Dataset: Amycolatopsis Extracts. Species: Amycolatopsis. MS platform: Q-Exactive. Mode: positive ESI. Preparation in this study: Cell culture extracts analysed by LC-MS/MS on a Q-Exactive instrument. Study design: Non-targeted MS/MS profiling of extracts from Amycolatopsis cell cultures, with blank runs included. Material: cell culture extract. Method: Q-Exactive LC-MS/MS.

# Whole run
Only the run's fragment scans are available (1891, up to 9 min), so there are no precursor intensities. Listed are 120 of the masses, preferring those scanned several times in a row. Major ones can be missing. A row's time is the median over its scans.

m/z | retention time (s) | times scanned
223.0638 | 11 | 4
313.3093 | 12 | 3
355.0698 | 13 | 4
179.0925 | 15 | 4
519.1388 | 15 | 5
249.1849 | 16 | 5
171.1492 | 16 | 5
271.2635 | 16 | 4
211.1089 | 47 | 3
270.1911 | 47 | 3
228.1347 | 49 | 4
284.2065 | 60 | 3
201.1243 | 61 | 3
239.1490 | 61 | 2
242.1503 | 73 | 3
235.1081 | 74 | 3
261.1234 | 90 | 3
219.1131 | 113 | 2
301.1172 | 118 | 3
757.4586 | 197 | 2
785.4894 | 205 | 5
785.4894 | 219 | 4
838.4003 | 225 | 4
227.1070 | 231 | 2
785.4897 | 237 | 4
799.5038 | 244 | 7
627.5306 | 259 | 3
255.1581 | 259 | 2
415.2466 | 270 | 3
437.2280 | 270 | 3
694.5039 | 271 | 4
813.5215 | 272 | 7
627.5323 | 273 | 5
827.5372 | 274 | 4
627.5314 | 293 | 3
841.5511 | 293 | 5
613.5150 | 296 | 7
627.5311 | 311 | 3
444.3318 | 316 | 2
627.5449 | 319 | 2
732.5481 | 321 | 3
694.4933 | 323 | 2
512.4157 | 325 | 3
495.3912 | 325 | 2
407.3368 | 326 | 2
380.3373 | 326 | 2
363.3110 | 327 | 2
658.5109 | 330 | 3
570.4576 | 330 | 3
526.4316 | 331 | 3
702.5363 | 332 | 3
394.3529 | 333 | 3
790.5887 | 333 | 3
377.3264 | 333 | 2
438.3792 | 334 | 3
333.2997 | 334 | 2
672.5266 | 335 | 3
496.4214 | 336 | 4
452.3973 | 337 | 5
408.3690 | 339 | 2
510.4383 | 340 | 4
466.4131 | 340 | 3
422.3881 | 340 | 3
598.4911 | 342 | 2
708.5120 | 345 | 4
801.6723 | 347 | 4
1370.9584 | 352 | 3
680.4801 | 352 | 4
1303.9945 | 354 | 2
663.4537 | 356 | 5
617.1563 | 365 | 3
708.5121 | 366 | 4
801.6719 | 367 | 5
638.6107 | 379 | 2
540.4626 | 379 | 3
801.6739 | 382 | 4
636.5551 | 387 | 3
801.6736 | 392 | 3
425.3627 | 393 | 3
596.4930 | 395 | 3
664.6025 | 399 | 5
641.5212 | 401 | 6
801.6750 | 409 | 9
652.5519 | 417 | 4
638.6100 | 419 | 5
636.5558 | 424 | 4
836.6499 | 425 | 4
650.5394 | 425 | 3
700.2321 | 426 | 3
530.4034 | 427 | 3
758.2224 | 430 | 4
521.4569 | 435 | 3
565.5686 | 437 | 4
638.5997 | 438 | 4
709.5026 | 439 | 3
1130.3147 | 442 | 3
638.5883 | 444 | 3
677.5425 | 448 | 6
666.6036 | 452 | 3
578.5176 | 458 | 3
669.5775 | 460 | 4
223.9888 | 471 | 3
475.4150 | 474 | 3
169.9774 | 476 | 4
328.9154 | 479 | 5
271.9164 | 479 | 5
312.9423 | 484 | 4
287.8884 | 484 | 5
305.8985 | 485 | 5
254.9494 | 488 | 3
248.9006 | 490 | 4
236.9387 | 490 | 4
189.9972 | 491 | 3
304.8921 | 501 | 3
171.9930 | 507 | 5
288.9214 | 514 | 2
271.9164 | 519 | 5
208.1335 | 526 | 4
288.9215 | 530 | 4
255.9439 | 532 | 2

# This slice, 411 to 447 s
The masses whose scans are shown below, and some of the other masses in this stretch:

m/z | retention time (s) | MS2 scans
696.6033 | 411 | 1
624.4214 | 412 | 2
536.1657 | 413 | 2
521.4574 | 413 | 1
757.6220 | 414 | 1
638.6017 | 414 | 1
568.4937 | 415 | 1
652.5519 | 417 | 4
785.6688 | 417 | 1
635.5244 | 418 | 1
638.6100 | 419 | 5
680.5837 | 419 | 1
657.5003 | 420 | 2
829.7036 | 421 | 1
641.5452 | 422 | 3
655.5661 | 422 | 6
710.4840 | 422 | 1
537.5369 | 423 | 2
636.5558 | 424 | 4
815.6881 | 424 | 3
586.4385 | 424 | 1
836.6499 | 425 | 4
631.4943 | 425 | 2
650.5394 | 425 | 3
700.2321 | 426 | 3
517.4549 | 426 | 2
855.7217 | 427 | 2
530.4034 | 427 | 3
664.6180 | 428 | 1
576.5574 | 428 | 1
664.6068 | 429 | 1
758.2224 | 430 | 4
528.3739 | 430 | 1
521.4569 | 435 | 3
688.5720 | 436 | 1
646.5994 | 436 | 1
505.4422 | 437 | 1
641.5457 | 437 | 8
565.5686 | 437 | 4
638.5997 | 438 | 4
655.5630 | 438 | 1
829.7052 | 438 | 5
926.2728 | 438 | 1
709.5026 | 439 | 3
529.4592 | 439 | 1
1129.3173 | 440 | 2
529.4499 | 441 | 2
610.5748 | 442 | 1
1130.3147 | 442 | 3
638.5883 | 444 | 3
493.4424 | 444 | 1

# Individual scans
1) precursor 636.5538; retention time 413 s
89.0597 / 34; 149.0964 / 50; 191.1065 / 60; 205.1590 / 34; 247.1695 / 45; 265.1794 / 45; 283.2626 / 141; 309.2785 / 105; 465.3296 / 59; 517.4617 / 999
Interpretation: Likely formula C39H70O5 ([M+NH4]+, ion C39H74NO5+). (p = 0.89).
Peak assignments:
517.4617 C34H61O3+
309.2785 C20H37O2+
283.2626 C18H35O2+
265.1794 C16H25O3+
247.1695 C16H23O2+
191.1065 C12H15O2+
149.0964 C10H13O+

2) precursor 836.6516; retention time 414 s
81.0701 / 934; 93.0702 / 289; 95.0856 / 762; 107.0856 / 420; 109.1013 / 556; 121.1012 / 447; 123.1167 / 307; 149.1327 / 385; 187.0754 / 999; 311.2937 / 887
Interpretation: Fragments with one fitting formula: 149.1327 C11H17+, 123.1167 C9H15+, 121.1012 C9H13+, 109.1013 C8H13+, 107.0856 C8H11+, 95.0856 C7H11+, 93.0702 C7H9+, 81.0701 C6H9+.

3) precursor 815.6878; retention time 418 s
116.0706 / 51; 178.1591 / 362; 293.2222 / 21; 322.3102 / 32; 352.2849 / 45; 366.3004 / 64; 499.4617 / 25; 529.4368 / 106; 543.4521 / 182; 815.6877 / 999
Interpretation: Fragments with one fitting formula: 116.0706 C5H10NO2+.

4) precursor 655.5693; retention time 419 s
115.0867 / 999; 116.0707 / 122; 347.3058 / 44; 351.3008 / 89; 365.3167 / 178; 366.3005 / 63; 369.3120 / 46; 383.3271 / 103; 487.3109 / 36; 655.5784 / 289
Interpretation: Fragments with one fitting formula: 116.0707 C5H10NO2+, 115.0867 C5H11N2O+.

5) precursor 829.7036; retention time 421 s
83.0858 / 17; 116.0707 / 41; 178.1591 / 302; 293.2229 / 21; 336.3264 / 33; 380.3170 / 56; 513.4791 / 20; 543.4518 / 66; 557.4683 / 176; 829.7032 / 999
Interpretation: Fragments with one fitting formula: 116.0707 C5H10NO2+, 83.0858 C6H11+.

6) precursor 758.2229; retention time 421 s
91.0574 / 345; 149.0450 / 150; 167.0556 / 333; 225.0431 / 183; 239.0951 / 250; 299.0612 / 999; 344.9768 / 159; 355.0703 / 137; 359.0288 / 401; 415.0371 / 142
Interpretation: Reads as siloxane background ion. (p = 0.95)

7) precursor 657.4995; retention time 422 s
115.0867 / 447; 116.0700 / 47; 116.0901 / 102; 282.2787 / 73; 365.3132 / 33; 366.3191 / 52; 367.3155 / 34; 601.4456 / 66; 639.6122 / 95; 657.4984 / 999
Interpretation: Fragments with one fitting formula: 116.0700 C5H10NO2+, 115.0867 C5H11N2O+.

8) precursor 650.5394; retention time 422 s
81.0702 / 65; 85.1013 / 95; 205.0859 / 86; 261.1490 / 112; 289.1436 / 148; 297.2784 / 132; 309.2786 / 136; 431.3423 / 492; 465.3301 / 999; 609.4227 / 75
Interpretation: Fragments with one fitting formula: 85.1013 C6H13+, 81.0702 C6H9+.

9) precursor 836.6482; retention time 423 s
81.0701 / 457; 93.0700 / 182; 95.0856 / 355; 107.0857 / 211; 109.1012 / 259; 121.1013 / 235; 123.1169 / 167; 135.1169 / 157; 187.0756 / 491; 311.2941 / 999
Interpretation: Fragments with one fitting formula: 135.1169 C10H15+, 123.1169 C9H15+, 121.1013 C9H13+, 109.1012 C8H13+, 107.0857 C8H11+, 95.0856 C7H11+, 93.0700 C7H9+, 81.0701 C6H9+.

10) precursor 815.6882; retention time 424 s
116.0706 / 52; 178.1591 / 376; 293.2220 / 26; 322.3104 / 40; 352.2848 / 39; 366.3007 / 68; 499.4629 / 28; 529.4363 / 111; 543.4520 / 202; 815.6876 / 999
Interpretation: Fragments with one fitting formula: 116.0706 C5H10NO2+.

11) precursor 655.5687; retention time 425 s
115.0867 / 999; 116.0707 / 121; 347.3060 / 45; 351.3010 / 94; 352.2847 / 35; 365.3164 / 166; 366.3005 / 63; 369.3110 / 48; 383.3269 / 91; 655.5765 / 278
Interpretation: Fragments with one fitting formula: 116.0707 C5H10NO2+, 115.0867 C5H11N2O+.

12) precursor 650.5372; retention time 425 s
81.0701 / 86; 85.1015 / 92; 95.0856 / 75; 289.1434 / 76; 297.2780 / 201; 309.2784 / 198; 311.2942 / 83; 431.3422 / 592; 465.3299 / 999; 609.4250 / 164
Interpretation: Fragments with one fitting formula: 95.0856 C7H11+, 85.1015 C6H13+, 81.0701 C6H9+.

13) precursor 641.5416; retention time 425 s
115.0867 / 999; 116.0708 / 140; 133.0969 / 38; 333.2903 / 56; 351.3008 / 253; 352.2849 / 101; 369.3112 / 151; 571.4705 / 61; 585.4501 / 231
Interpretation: Fragments with one fitting formula: 116.0708 C5H10NO2+, 115.0867 C5H11N2O+.

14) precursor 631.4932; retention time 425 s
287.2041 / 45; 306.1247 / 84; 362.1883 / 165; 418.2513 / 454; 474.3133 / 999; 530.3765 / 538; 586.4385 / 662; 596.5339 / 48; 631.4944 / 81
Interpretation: Tentative composition C37H68NaO6+. A better scan would help confirm this. Much of the strong signal is not assigned to this ion.

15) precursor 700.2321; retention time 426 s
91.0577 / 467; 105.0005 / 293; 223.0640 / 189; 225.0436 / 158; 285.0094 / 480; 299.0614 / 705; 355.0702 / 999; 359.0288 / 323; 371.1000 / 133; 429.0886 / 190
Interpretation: Reads as siloxane background ion. (p = 0.95)

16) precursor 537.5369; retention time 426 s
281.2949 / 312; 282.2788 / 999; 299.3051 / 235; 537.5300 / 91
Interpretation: Likely N-[2-(hexadecanoylamino)ethyl]hexadecanamide, CCCCCCCCCCCCCCCC(=O)NCCNC(=O)CCCCCCCCCCCCCCC or a close isomer (C34H68N2O2, [M+H]+). (p = 0.73). Likely class: Fatty Acyls.
Peak assignments:
537.5300 precursor
299.3051 C18H39N2O+
282.2788 C18H36NO+
281.2949 C18H37N2+

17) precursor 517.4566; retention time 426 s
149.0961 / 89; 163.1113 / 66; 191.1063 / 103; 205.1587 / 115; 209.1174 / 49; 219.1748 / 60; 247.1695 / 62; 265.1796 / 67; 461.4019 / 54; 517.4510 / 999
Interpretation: Tentative formulas, best first: C29H61N2O5+, score 0.14.

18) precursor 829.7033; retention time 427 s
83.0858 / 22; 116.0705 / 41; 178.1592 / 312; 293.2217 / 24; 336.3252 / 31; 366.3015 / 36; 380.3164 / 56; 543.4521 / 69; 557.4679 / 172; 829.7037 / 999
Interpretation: Fragments with one fitting formula: 116.0705 C5H10NO2+, 83.0858 C6H11+.

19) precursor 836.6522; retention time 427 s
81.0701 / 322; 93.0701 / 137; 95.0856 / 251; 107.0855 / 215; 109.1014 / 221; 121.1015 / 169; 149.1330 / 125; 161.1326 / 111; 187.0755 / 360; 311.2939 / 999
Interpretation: Fragments with one fitting formula: 161.1326 C12H17+, 149.1330 C11H17+, 121.1015 C9H13+, 109.1014 C8H13+, 107.0855 C8H11+, 95.0856 C7H11+, 93.0701 C7H9+, 81.0701 C6H9+.

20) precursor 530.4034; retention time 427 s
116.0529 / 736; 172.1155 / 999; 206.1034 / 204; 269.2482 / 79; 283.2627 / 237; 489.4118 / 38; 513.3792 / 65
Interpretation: Likely formula C30H59NO2S2 ([M+H]+, ion C30H60NO2S2+). (p = 0.76).
Chance of each structure for C30H59NO2S2 [M+H]+:
CCCCCCCCCCCCCCCCCCOC(=O)CCSC(=S)N(CCCC)CCCC (in silico) (20%)
none of these (80%)
Peak assignments:
513.3792 C30H57O2S2+ loss of NH3
283.2627 C18H35O2+
269.2482 C17H33O2+
206.1034 C9H20NS2+
172.1155 C9H18NS+
116.0529 C5H10NS+

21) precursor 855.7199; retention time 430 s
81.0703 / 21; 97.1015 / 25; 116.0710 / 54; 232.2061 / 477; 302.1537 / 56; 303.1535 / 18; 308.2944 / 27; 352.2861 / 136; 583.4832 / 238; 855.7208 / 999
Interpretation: Fragments with one fitting formula: 116.0710 C5H10NO2+, 97.1015 C7H13+.

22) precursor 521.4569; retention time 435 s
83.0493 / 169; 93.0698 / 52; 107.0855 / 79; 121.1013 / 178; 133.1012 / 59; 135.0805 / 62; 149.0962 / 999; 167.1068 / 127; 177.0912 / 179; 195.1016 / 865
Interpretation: Tentative composition C33H61O4+. (p = 0.65).
Peak assignments:
195.1016 C11H15O3+
177.0912 C11H13O2+
167.1068 C10H15O2+
149.0962 C10H13O+
135.0805 C9H11O+
133.1012 C10H13+
121.1013 C9H13+
107.0855 C8H11+
93.0698 C7H9+
83.0493 C5H7O+

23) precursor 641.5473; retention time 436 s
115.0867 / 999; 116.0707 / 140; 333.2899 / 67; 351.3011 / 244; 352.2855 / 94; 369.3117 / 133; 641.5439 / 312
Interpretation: Likely formula C37H72N2O6 ([M+H]+, ion C37H73N2O6+). (p = 0.96). Likely class: Carboxylic acids and derivatives.
Chance of each structure for C37H72N2O6 [M+H]+:
CCCCCCCCCCCCCC(O)CC(=O)OC(CCCCCCCCCCCCC)CC(=O)NC(CCCN)C(=O)O (in silico) (12%)
CC(C)CCCCCCCCCCC(O)CC(=O)OC(CCCCCCCCCCC(C)C)CC(=O)NC(CCCN)C(=O)O (in silico) (5%)
none of these (83%)
Peak assignments:
641.5439 precursor
369.3117 C21H41N2O3+
352.2855 C21H38NO3+
351.3011 C21H39N2O2+
333.2899 C21H37N2O+
116.0707 C5H10NO2+
115.0867 C5H11N2O+

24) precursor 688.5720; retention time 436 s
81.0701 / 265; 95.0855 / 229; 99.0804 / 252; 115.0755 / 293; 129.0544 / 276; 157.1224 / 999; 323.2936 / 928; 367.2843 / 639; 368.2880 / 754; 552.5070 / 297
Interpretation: Fragments with one fitting formula: 95.0855 C7H11+, 81.0701 C6H9+.

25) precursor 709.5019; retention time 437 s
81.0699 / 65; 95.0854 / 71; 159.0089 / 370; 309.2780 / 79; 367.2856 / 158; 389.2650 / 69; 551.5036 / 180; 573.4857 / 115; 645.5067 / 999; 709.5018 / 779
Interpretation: Fragments with one fitting formula: 95.0854 C7H11+, 81.0699 C6H9+.

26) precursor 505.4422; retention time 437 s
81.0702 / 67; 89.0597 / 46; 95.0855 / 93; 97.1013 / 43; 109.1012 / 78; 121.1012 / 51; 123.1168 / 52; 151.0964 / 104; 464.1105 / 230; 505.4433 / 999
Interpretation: Fragments with one fitting formula: 123.1168 C9H15+, 121.1012 C9H13+, 109.1012 C8H13+, 97.1013 C7H13+, 95.0855 C7H11+, 89.0597 C4H9O2+, 81.0702 C6H9+. Possible markers: 89.0597 (polyethylene glycol unit).

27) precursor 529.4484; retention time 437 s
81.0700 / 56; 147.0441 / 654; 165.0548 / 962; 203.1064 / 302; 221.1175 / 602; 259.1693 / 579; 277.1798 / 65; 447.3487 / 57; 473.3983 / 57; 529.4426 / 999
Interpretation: Fragments with one fitting formula: 81.0700 C6H9+.

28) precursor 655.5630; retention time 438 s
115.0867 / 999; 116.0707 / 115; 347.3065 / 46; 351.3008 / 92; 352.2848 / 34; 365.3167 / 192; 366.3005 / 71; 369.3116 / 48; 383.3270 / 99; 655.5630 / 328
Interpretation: Likely formula C38H74N2O6 ([M+H]+, ion C38H75N2O6+). (p = 0.98). Likely class: Carboxylic acids and derivatives.
Chance of each structure for C38H74N2O6 [M+H]+:
CC(C)CCCCCCCCCCCC(CC(=O)NC(CCCN)C(=O)O)OC(=O)CC(O)CCCCCCCCCCC(C)C (in silico) (9%)
CC(C)CCCCCCCCCCCC(O)CC(=O)NC(CCCNC(=O)CC(O)CCCCCCCCCCC(C)C)C(=O)O (in silico) (3%)
none of these (88%)
Peak assignments:
655.5630 precursor
383.3270 C22H43N2O3+
369.3116 C21H41N2O3+
366.3005 C22H40NO3+
365.3167 C22H41N2O2+
351.3008 C21H39N2O2+
347.3065 C22H39N2O+
116.0707 C5H10NO2+
115.0867 C5H11N2O+

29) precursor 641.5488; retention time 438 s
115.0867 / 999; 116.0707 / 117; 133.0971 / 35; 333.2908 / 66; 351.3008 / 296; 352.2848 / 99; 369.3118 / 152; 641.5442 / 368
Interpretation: Likely formula C37H72N2O6 ([M+H]+, ion C37H73N2O6+). (p = 0.96). Likely class: Carboxylic acids and derivatives.
Chance of each structure for C37H72N2O6 [M+H]+:
CCCCCCCCCCCCCC(O)CC(=O)OC(CCCCCCCCCCCCC)CC(=O)NC(CCCN)C(=O)O (in silico) (12%)
CC(C)CCCCCCCCCCC(O)CC(=O)OC(CCCCCCCCCCC(C)C)CC(=O)NC(CCCN)C(=O)O (in silico) (5%)
none of these (83%)
Peak assignments:
641.5442 precursor
369.3118 C21H41N2O3+
352.2848 C21H38NO3+
351.3008 C21H39N2O2+
333.2908 C21H37N2O+
116.0707 C5H10NO2+
115.0867 C5H11N2O+

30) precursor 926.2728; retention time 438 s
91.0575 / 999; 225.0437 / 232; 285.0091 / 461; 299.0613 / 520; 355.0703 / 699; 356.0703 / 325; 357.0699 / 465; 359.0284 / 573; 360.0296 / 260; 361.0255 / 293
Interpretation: Reads as siloxane background ion. (p = 0.95)

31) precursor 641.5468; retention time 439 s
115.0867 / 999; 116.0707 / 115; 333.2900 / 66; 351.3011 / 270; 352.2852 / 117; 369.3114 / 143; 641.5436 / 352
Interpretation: Likely formula C37H72N2O6 ([M+H]+, ion C37H73N2O6+). (p = 0.96).
Chance of each structure for C37H72N2O6 [M+H]+:
CCCCCCCCCCCCCC(O)CC(=O)OC(CCCCCCCCCCCCC)CC(=O)NC(CCCN)C(=O)O (in silico) (12%)
CC(C)CCCCCCCCCCC(O)CC(=O)OC(CCCCCCCCCCC(C)C)CC(=O)NC(CCCN)C(=O)O (in silico) (5%)
none of these (83%)
Peak assignments:
641.5436 precursor
369.3114 C21H41N2O3+
352.2852 C21H38NO3+
351.3011 C21H39N2O2+
333.2900 C21H37N2O+
116.0707 C5H10NO2+
115.0867 C5H11N2O+

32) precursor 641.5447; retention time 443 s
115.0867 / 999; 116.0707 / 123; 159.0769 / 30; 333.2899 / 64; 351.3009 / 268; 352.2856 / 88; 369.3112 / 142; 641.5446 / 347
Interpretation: Likely formula C37H72N2O6 ([M+H]+, ion C37H73N2O6+). (p = 0.96). Likely class: Carboxylic acids and derivatives.
Chance of each structure for C37H72N2O6 [M+H]+:
CCCCCCCCCCCCCC(O)CC(=O)OC(CCCCCCCCCCCCC)CC(=O)NC(CCCN)C(=O)O (in silico) (12%)
CC(C)CCCCCCCCCCC(O)CC(=O)OC(CCCCCCCCCCC(C)C)CC(=O)NC(CCCN)C(=O)O (in silico) (5%)
none of these (83%)
Peak assignments:
641.5446 precursor
369.3112 C21H41N2O3+
352.2856 C21H38NO3+
351.3009 C21H39N2O2+
333.2899 C21H37N2O+
116.0707 C5H10NO2+
115.0867 C5H11N2O+

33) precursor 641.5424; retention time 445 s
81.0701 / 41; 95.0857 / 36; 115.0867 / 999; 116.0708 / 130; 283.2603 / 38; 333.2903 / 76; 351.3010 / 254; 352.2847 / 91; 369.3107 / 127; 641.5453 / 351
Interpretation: Likely formula C37H72N2O6 ([M+H]+, ion C37H73N2O6+). (p = 0.96). Likely class: Carboxylic acids and derivatives.
Chance of each structure for C37H72N2O6 [M+H]+:
CCCCCCCCCCCCCC(O)CC(=O)OC(CCCCCCCCCCCCC)CC(=O)NC(CCCN)C(=O)O (in silico) (12%)
CC(C)CCCCCCCCCCC(O)CC(=O)OC(CCCCCCCCCCC(C)C)CC(=O)NC(CCCN)C(=O)O (in silico) (5%)
none of these (83%)
Peak assignments:
641.5453 precursor
369.3107 C21H41N2O3+
352.2847 C21H38NO3+
351.3010 C21H39N2O2+
333.2903 C21H37N2O+
116.0708 C5H10NO2+
115.0867 C5H11N2O+
81.0701 C6H9+

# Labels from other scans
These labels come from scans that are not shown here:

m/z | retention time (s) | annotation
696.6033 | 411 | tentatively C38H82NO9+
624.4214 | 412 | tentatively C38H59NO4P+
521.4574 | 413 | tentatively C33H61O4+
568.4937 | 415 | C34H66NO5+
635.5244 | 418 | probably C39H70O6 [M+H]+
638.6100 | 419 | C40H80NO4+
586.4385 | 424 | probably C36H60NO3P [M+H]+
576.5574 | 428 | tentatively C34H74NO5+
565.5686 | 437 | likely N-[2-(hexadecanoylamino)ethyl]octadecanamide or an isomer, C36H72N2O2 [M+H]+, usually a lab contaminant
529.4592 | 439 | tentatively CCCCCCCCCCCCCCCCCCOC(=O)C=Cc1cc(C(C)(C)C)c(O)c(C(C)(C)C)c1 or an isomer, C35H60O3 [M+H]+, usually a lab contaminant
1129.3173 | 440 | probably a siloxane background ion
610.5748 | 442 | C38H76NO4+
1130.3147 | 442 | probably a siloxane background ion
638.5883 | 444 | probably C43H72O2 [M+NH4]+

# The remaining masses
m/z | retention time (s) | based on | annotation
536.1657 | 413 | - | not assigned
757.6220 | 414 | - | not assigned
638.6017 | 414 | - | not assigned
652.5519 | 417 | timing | probably [M+NH4]+ of the molecule that gives 635.5244 (C39H70O6)
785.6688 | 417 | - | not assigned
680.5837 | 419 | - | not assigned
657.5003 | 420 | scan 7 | not assigned
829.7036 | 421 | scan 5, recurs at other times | not assigned (perhaps background, or a peak's tail)
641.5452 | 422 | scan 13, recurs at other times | not assigned (perhaps background, or a peak's tail)
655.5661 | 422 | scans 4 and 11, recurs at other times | not assigned (perhaps background, or a peak's tail)
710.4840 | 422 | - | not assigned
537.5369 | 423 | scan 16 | likely N-[2-(hexadecanoylamino)ethyl]hexadecanamide or an isomer, C34H68N2O2 [M+H]+, usually a lab contaminant
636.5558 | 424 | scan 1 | probably C39H70O5 [M+NH4]+
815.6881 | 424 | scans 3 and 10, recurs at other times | not assigned (perhaps background, or a peak's tail)
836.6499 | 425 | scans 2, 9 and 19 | not assigned
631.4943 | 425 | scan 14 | tentatively C37H68NaO6+ (the spectrum may be mixed)
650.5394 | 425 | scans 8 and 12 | not assigned
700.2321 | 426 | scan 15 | probably a siloxane background ion
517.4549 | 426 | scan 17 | not assigned
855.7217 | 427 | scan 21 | not assigned
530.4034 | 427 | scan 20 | probably C30H59NO2S2 [M+H]+
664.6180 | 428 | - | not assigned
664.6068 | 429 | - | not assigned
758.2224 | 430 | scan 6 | probably a siloxane background ion
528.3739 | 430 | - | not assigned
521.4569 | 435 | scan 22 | tentatively C33H61O4+
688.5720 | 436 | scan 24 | not assigned
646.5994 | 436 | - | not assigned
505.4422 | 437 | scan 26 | not assigned
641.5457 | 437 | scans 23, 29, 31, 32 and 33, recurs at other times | probably C37H72N2O6 [M+H]+ (perhaps background, or a peak's tail)
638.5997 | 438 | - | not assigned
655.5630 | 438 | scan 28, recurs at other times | probably C38H74N2O6 [M+H]+ (perhaps background, or a peak's tail)
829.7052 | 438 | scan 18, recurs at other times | not assigned (perhaps background, or a peak's tail)
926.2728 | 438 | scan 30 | probably a siloxane background ion
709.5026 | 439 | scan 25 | not assigned
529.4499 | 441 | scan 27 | not assigned
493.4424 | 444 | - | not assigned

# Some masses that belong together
- At 418 s, 2 masses probably come from one molecule, C39H70O6: 635.5244 [M+H]+ and 652.5519 [M+NH4]+.